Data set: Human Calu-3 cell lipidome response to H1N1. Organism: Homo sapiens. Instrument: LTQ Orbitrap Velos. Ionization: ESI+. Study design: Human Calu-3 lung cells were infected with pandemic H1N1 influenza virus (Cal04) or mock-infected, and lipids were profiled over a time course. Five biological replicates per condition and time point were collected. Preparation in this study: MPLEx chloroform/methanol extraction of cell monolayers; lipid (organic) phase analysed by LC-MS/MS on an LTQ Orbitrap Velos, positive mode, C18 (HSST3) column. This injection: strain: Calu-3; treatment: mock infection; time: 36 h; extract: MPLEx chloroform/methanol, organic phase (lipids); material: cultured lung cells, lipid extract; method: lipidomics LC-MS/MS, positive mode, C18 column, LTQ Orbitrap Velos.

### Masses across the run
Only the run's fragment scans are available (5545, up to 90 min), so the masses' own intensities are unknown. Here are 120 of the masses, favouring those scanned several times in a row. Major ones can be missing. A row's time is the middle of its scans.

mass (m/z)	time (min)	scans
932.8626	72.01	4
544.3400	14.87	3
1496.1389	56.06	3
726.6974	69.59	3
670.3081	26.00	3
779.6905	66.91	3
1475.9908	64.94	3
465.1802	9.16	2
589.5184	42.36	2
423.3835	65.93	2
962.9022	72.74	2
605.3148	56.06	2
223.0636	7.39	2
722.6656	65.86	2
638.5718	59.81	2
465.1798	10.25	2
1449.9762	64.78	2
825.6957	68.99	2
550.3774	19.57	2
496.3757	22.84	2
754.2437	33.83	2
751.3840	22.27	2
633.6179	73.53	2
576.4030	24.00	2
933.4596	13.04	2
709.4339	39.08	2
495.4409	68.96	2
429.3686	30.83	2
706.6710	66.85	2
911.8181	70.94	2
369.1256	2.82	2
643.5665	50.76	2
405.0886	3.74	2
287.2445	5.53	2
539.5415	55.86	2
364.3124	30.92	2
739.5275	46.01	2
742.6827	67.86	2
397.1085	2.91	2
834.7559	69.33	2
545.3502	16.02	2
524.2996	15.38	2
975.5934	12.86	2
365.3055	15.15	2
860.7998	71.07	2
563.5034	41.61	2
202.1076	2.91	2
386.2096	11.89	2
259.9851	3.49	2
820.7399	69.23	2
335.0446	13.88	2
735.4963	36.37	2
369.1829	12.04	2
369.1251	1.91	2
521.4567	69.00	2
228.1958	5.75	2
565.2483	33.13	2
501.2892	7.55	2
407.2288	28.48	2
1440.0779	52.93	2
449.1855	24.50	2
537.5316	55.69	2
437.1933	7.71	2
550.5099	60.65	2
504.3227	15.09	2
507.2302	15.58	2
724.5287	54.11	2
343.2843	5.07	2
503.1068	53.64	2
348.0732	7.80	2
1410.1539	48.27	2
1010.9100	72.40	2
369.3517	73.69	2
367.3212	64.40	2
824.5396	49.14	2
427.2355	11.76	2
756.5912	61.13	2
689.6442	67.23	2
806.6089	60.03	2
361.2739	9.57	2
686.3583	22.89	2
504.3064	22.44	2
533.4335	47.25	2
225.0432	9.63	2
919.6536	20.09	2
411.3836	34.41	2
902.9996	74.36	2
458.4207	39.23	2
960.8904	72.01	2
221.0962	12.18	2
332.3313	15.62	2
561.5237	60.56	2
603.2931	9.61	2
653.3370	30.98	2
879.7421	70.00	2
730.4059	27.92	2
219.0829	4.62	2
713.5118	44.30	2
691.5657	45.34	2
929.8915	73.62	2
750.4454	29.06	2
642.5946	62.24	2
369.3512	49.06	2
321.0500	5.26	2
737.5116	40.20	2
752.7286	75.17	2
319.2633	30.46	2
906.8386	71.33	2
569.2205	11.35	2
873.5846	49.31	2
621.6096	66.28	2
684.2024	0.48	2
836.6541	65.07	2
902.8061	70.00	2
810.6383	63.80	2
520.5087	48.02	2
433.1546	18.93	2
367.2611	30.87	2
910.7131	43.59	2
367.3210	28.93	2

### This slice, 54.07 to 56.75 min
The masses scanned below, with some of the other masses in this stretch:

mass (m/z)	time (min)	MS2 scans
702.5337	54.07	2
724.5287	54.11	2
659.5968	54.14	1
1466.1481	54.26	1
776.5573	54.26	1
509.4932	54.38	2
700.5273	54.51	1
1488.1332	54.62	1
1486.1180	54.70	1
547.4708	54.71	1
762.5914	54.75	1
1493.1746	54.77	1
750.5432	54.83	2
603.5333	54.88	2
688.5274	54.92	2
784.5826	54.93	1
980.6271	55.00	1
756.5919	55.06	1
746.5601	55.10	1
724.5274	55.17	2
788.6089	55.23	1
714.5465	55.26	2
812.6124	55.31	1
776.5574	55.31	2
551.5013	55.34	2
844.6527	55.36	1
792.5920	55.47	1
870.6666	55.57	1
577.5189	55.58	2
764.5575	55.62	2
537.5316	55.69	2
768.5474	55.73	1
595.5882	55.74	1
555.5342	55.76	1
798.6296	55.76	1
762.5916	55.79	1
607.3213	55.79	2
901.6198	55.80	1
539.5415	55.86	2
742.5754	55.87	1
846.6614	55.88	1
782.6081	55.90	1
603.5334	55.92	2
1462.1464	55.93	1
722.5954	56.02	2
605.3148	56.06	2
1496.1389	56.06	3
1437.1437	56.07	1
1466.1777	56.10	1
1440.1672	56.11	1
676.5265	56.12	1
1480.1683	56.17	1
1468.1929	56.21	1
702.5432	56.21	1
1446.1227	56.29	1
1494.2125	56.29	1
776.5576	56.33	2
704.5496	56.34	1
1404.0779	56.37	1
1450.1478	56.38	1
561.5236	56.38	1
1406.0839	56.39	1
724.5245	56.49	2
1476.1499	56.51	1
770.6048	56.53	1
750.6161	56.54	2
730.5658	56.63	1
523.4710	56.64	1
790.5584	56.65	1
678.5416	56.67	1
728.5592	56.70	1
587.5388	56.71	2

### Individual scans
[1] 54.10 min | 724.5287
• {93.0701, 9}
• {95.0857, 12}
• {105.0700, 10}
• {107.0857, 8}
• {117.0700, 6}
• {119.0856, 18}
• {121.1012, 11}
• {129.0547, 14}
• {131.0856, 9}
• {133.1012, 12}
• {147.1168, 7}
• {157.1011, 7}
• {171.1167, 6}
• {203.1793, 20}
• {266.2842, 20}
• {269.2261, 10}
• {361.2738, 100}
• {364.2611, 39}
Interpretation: The ion is C41H75NO7P+.
Peak formulas, by exact mass:
  93.0701 C7H9+
  95.0857 C7H11+
  105.0700 C8H9+
  107.0857 C8H11+
  117.0700 C9H9+
  119.0856 C9H11+
  121.1012 C9H13+
  129.0547 C6H9O3+
  131.0856 C10H11+
  133.1012 C10H13+
  147.1168 C11H15+
  157.1011 C12H13+
  171.1167 C13H15+
  203.1793 C15H23+
  266.2842 C18H36N+
  269.2261 C20H29+
  361.2738 C23H37O3+
  364.2611 C18H39NO4P+

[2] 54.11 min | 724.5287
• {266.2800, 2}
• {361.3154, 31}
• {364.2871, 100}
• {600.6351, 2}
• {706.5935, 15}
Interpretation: The ion is C41H75NO7P+. This scan alone may not settle the call.

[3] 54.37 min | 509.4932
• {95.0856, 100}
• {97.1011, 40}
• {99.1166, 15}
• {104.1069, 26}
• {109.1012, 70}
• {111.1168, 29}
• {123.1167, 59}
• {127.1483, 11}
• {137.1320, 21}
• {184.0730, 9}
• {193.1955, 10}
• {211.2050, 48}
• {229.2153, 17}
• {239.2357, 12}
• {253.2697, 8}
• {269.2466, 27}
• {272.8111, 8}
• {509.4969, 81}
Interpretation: Fragments with one fitting formula: 137.1320 C10H17+, 127.1483 C9H19+, 123.1167 C9H15+, 111.1168 C8H15+, 109.1012 C8H13+, 104.1069 C5H14NO+, 99.1166 C7H15+, 97.1011 C7H13+, 95.0856 C7H11+. Often a marker: 104.1069 (choline); isomers are possible. No confident formula. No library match.

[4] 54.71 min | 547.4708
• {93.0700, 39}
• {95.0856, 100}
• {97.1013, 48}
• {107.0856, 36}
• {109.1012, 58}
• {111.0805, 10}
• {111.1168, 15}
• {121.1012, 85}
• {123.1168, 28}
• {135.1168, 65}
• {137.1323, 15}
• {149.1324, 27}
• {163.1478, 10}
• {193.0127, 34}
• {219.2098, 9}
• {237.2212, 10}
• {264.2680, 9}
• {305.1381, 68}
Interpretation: C35H63O4+; most likely C35H64O5 as [M+H-H2O]+. No structure assigned.
Peak formulas, by exact mass:
  93.0700 C7H9+
  95.0856 C7H11+
  97.1013 C7H13+
  107.0856 C8H11+
  109.1012 C8H13+
  111.0805 C7H11O+
  111.1168 C8H15+
  121.1012 C9H13+
  123.1168 C9H15+
  135.1168 C10H15+
  137.1323 C10H17+
  149.1324 C11H17+
  163.1478 C12H19+
  219.2098 C16H27+
  237.2212 C16H29O+

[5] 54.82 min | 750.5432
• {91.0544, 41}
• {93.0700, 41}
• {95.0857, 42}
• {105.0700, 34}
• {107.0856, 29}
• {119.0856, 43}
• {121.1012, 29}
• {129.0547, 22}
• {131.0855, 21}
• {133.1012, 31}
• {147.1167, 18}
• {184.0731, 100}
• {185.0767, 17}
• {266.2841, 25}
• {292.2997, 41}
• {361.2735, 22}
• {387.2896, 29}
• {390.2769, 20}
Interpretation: C43H77NO7P+; most likely C43H76NO7P as [M+H]+. No structure assigned.
Peak formulas, by exact mass:
  91.0544 C7H7+
  93.0700 C7H9+
  95.0857 C7H11+
  105.0700 C8H9+
  107.0856 C8H11+
  119.0856 C9H11+
  121.1012 C9H13+
  129.0547 C6H9O3+
  131.0855 C10H11+
  133.1012 C10H13+
  147.1167 C11H15+
  184.0731 C5H15NO4P+
  266.2841 C18H36N+
  292.2997 C20H38N+
  361.2735 C23H37O3+
  387.2896 C25H39O3+
  390.2769 C20H41NO4P+

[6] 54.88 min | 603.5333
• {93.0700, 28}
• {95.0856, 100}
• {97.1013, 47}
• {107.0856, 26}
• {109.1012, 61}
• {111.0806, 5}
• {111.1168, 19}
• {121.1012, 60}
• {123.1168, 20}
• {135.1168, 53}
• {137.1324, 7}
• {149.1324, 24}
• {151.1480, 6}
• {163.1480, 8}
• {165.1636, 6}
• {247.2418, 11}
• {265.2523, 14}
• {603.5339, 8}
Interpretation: C39H71O4+; most likely C39H72O5 as [M+H-H2O]+. No structure assigned. Likely class: Glycerolipids.
Peak formulas, by exact mass:
  93.0700 C7H9+
  95.0856 C7H11+
  97.1013 C7H13+
  107.0856 C8H11+
  109.1012 C8H13+
  111.0806 C7H11O+
  111.1168 C8H15+
  121.1012 C9H13+
  123.1168 C9H15+
  135.1168 C10H15+
  137.1324 C10H17+
  149.1324 C11H17+
  151.1480 C11H19+
  163.1480 C12H19+
  165.1636 C12H21+
  247.2418 C18H31+
  265.2523 C18H33O+
  603.5339 C39H71O4+ precursor

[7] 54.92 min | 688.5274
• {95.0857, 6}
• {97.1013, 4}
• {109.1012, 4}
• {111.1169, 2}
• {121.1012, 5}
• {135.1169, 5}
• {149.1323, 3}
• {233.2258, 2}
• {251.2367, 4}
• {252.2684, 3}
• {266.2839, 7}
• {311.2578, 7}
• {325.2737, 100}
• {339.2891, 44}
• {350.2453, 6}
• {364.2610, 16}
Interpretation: C38H75NO7P+; most likely C38H74NO7P as [M+H]+. No structure assigned. Likely class: Glycerophospholipids.
Peak formulas, by exact mass:
  95.0857 C7H11+
  121.1012 C9H13+
  135.1169 C10H15+
  266.2839 C18H36N+
  311.2578 C19H35O3+
  325.2737 C20H37O3+
  339.2891 C21H39O3+
  350.2453 C17H37NO4P+
  364.2610 C18H39NO4P+

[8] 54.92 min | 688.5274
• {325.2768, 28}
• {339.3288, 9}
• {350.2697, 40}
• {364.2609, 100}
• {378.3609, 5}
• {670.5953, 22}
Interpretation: Best ion formula, uncertain: C38H75NO7P+. Likely class: Glycerophospholipids.
Peak formulas, by exact mass:
  325.2768 C23H35N+•
  350.2697 C21H36NO3+
  364.2609 C18H39NO4P+

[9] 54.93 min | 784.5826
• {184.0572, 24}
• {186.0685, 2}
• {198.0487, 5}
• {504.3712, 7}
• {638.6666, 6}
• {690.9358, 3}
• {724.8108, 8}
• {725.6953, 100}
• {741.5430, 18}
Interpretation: Best ion formula, uncertain: C44H83NO8P+. This scan alone may not settle the call. Some main peaks are unassigned, so the spectrum may be mixed.

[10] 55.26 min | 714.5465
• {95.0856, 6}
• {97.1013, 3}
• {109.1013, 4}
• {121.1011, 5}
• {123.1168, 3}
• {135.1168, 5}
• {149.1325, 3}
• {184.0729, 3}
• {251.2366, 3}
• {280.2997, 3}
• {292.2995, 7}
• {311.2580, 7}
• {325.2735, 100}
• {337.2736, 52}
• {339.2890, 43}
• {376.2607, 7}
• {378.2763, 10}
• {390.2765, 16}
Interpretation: C40H77NO7P+; most likely C40H76NO7P as [M+H]+. No structure assigned.
Peak formulas, by exact mass:
  95.0856 C7H11+
  109.1013 C8H13+
  121.1011 C9H13+
  135.1168 C10H15+
  292.2995 C20H38N+
  311.2580 C19H35O3+
  325.2735 C20H37O3+
  337.2736 C21H37O3+
  339.2890 C21H39O3+
  376.2607 C19H39NO4P+
  378.2763 C19H41NO4P+
  390.2765 C20H41NO4P+

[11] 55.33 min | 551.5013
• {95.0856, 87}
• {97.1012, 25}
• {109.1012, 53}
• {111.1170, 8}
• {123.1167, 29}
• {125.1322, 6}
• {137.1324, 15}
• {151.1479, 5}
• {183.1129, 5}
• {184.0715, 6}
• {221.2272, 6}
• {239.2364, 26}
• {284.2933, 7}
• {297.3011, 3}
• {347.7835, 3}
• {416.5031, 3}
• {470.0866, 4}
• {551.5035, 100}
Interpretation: The ion is C35H67O4+.
Peak formulas, by exact mass:
  95.0856 C7H11+
  97.1012 C7H13+
  109.1012 C8H13+
  111.1170 C8H15+
  123.1167 C9H15+
  125.1322 C9H17+
  137.1324 C10H17+
  151.1479 C11H19+
  221.2272 C16H29+
  239.2364 C16H31O+
  551.5035 C35H67O4+ precursor

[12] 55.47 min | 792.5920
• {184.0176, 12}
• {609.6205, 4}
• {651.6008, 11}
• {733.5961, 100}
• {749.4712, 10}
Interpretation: Best ion formula, uncertain: C44H84NNaO7P+. Another ion of the same compound would help confirm this.

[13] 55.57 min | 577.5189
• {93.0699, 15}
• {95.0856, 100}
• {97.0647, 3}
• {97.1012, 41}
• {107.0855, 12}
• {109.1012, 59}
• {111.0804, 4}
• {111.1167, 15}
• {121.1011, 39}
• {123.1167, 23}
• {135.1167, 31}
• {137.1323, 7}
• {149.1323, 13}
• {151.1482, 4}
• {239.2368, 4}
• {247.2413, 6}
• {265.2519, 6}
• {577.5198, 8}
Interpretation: The ion is C37H69O4+.
Peak formulas, by exact mass:
  93.0699 C7H9+
  95.0856 C7H11+
  97.1012 C7H13+
  107.0855 C8H11+
  109.1012 C8H13+
  111.1167 C8H15+
  121.1011 C9H13+
  123.1167 C9H15+
  135.1167 C10H15+
  137.1323 C10H17+
  149.1323 C11H17+
  247.2413 C18H31+
  265.2519 C18H33O+
  577.5198 C37H69O4+ precursor

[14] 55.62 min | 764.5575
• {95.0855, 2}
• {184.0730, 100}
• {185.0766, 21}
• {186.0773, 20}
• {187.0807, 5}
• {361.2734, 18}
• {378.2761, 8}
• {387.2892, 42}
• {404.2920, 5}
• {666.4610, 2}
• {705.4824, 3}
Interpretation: Best ion formula, uncertain: C44H79NO7P+.
Peak formulas, by exact mass:
  184.0730 C5H15NO4P+
  361.2734 C23H37O3+
  378.2761 C19H41NO4P+
  387.2892 C25H39O3+
  404.2920 C21H43NO4P+

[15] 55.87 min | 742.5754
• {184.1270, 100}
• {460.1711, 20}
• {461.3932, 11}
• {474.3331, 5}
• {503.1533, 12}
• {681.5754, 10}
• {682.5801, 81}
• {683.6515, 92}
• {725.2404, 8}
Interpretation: Best ion formula, uncertain: C40H82NNaO7P+. This scan alone may not settle the call.

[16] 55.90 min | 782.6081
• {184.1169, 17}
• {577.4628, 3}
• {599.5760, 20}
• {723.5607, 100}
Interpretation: Best ion formula, uncertain: C45H85NO7P+. This scan alone may not settle the call.

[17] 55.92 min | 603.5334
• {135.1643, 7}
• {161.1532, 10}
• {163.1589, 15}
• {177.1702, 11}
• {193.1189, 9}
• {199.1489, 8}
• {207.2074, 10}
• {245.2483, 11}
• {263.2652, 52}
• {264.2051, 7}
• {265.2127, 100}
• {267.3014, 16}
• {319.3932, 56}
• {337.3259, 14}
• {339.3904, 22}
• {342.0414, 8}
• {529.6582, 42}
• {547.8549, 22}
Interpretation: The ion is C39H71O4+. This scan alone may not settle the call.

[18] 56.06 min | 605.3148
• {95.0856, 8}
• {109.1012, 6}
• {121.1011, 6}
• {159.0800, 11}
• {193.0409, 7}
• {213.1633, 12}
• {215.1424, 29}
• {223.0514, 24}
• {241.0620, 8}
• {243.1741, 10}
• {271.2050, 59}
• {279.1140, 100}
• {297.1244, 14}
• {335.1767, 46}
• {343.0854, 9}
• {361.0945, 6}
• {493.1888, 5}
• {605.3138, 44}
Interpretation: [M+H]+ of C33H50O6P2. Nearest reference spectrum Bis (2,4-di-tert-butylphenyl) pentaerythritol diphosphite, CC(C)(C)c1ccc(OP2OCC3(CO2)COP(Oc2ccc(C(C)(C)C)cc2C(C)(C)C)OC3)c(C(C)(C)C)c1; the fit is partial, so an isomer is as likely.
Peak formulas, by exact mass:
  159.0800 C11H11O+
  213.1633 C16H21+
  215.1424 C15H19O+
  223.0514 C11H12O3P+
  243.1741 C17H23O+
  271.2050 C19H27O+
  279.1140 C15H20O3P+
  335.1767 C19H28O3P+
  605.3138 C33H51O6P2+ precursor

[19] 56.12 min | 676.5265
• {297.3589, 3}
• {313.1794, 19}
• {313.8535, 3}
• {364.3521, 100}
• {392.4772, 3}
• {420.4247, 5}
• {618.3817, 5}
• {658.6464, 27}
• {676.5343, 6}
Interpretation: The ion is C37H75NO7P+. This scan alone may not settle the call. Some main peaks are unassigned, so the spectrum may be mixed.

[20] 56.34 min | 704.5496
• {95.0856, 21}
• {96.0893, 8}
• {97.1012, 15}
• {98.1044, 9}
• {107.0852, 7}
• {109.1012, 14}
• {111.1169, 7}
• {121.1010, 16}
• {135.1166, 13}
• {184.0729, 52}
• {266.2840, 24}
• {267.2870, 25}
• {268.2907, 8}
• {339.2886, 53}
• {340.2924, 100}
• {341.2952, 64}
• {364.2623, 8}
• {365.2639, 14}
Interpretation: Fragments with one fitting formula: 135.1166 C10H15+, 121.1010 C9H13+, 111.1169 C8H15+, 109.1012 C8H13+, 107.0852 C8H11+, 97.1012 C7H13+, 95.0856 C7H11+. No confident formula. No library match.

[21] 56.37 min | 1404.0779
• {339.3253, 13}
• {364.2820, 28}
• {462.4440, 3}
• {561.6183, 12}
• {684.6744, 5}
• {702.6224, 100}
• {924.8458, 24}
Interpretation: Best ion formula, uncertain: C78H153N2O14P2+. Another ion of the same compound would help confirm this. Some main peaks are unassigned, so the spectrum may be mixed.

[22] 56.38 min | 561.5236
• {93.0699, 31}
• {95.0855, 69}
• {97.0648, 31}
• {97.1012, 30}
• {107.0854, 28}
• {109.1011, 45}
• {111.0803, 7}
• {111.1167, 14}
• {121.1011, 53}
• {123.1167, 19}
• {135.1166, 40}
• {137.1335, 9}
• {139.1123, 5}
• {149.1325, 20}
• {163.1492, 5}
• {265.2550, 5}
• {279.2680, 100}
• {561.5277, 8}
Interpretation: C37H69O3+; most likely C37H68O3 as [M+H]+. No structure assigned.
Peak formulas, by exact mass:
  93.0699 C7H9+
  95.0855 C7H11+
  97.0648 C6H9O+
  97.1012 C7H13+
  107.0854 C8H11+
  109.1011 C8H13+
  111.0803 C7H11O+
  111.1167 C8H15+
  121.1011 C9H13+
  123.1167 C9H15+
  135.1166 C10H15+
  137.1335 C10H17+
  139.1123 C9H15O+
  149.1325 C11H17+
  279.2680 C19H35O+
  561.5277 C37H69O3+ precursor

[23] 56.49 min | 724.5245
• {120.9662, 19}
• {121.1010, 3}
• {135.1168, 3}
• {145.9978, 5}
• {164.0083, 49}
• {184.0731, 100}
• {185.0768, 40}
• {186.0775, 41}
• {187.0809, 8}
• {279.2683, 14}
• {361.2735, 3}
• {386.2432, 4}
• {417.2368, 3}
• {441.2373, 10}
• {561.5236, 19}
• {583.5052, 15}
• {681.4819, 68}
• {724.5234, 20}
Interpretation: The ion is C39H76NNaO7P+.
Peak formulas, by exact mass:
  145.9978 C2H6NNaO3P+
  164.0083 C2H8NNaO4P+
  279.2683 C19H35O+
  441.2373 C21H39NaO6P+
  583.5052 C37H68NaO3+
  681.4819 C37H71NaO7P+ loss of C2H5N
  724.5234 C39H76NNaO7P+ precursor

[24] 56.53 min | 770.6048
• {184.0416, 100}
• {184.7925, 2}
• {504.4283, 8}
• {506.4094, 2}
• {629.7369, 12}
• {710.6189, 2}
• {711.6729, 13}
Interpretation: Best ion formula, uncertain: C44H85NO7P+. This scan alone may not settle the call. Some main peaks are unassigned, so the spectrum may be mixed.

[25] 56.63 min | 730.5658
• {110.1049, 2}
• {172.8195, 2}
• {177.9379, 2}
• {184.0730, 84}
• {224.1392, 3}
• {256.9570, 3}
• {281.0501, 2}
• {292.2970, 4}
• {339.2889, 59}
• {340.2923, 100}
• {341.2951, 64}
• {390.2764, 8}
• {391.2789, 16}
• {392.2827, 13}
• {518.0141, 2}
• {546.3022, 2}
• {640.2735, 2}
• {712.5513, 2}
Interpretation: Best ion formula, uncertain: C41H79NO7P+. The selected precursor is its M+2 isotope peak.

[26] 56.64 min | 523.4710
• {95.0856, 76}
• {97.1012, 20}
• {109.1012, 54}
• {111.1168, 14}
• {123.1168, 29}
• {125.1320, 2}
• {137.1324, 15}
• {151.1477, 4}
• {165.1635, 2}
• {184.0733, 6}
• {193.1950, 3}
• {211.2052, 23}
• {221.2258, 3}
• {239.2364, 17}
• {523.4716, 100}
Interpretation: Best ion formula, uncertain: C33H63O4+.
Peak formulas, by exact mass:
  95.0856 C7H11+
  97.1012 C7H13+
  109.1012 C8H13+
  111.1168 C8H15+
  123.1168 C9H15+
  137.1324 C10H17+
  151.1477 C11H19+
  211.2052 C14H27O+
  221.2258 C16H29+
  239.2364 C16H31O+
  523.4716 C33H63O4+ precursor

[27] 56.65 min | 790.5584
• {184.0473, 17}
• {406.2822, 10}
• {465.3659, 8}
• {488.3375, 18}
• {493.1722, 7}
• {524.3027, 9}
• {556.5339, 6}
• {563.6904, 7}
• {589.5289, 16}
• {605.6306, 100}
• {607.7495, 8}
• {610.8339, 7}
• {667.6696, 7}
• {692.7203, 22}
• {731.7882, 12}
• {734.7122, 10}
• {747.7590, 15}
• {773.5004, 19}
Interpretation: Best ion formula, uncertain: C42H81NO10P+. This scan alone may not settle the call. Some main peaks are unassigned, so the spectrum may be mixed.

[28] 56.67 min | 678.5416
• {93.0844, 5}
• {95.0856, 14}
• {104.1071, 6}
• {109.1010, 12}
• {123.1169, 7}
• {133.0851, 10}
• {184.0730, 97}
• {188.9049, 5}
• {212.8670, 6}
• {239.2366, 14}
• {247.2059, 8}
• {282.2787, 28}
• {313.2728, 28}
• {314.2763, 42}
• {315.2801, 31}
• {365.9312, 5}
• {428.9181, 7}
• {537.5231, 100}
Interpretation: The ion is C37H77NO7P+.
Peak formulas, by exact mass:
  95.0856 C7H11+
  104.1071 C5H14NO+
  109.1010 C8H13+
  123.1169 C9H15+
  184.0730 C5H15NO4P+
  239.2366 C16H31O+
  247.2059 C17H27O+
  282.2787 C18H36NO+
  313.2728 C19H37O3+
  537.5231 C35H69O3+

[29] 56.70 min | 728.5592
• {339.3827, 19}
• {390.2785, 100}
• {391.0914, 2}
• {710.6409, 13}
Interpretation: Probably PE 36:1, C41H80NO8P, as [M+H-H2O]+.
Peak formulas, by exact mass:
  390.2785 C27H36NO+

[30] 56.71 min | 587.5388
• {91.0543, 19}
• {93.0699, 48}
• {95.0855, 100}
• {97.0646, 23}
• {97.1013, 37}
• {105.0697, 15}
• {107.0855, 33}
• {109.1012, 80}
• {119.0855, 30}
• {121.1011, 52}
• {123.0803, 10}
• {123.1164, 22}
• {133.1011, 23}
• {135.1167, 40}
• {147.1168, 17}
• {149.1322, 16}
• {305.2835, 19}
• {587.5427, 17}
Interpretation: Best ion formula, uncertain: C39H71O3+.
Peak formulas, by exact mass:
  91.0543 C7H7+
  93.0699 C7H9+
  95.0855 C7H11+
  97.0646 C6H9O+
  97.1013 C7H13+
  105.0697 C8H9+
  107.0855 C8H11+
  109.1012 C8H13+
  119.0855 C9H11+
  121.1011 C9H13+
  123.0803 C8H11O+
  123.1164 C9H15+
  133.1011 C10H13+
  135.1167 C10H15+
  147.1168 C11H15+
  149.1322 C11H17+
  305.2835 C21H37O+
  587.5427 C39H71O3+ precursor

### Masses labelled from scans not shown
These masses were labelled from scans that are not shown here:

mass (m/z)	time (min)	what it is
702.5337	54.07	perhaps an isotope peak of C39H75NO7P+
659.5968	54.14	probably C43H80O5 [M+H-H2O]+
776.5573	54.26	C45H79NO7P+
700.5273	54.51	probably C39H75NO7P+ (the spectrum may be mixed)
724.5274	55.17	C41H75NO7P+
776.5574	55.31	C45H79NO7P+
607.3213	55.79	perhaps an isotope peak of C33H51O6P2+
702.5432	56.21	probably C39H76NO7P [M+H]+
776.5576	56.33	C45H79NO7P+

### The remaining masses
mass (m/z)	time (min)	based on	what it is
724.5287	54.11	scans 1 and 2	C41H75NO7P+
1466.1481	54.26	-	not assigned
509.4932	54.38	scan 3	not assigned
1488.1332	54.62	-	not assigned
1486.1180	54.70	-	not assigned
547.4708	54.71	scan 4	probably C35H64O5 [M+H-H2O]+
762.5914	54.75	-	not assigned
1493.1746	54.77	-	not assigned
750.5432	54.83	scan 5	probably C43H76NO7P [M+H]+
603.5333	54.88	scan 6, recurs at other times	probably C39H72O5 [M+H-H2O]+ (perhaps background, or a peak's tail)
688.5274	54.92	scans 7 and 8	probably C38H74NO7P [M+H]+
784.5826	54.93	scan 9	tentatively C44H83NO8P+ (the spectrum may be mixed)
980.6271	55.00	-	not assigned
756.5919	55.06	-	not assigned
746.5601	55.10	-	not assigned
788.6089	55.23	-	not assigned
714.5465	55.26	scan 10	probably C40H76NO7P [M+H]+
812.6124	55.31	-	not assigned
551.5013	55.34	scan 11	C35H67O4+
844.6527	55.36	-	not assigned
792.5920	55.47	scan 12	tentatively C44H84NNaO7P+
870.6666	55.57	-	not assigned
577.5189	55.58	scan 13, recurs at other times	C37H69O4+ (perhaps background, or a peak's tail)
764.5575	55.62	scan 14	tentatively C44H79NO7P+
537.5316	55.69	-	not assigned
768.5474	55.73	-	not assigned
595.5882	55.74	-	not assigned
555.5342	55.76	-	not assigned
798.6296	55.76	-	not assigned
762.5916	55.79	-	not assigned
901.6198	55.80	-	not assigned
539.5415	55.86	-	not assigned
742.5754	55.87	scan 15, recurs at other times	tentatively C40H82NNaO7P+ (perhaps background, or a peak's tail)
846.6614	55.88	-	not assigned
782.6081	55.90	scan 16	tentatively C45H85NO7P+
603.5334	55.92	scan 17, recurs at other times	probably C39H71O4+ (perhaps background, or a peak's tail)
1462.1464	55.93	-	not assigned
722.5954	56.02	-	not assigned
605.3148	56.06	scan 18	tentatively Bis (2,4-di-tert-butylphenyl) pentaerythritol diphosphite or an isomer, C33H50O6P2 [M+H]+, usually a lab contaminant
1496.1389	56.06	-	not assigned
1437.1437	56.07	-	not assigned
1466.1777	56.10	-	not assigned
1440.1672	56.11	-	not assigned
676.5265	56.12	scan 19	probably C37H75NO7P+ (the spectrum may be mixed)
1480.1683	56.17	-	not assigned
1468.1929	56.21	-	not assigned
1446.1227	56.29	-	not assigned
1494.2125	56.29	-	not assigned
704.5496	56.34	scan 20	not assigned
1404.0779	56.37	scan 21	tentatively C78H153N2O14P2+ (the spectrum may be mixed)
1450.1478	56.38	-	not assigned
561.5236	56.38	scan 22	probably C37H68O3 [M+H]+
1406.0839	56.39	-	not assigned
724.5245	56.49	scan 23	C39H76NNaO7P+
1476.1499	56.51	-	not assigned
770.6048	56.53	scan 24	tentatively C44H85NO7P+ (the spectrum may be mixed)
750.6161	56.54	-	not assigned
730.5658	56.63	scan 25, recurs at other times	perhaps an isotope peak of C41H79NO7P+ (perhaps background, or a peak's tail)
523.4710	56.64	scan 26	tentatively C33H63O4+
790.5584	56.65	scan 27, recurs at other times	tentatively C42H81NO10P+ (the spectrum may be mixed) (perhaps background, or a peak's tail)
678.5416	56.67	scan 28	C37H77NO7P+
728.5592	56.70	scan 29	likely PE 36:1, C41H80NO8P [M+H-H2O]+
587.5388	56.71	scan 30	tentatively C39H71O3+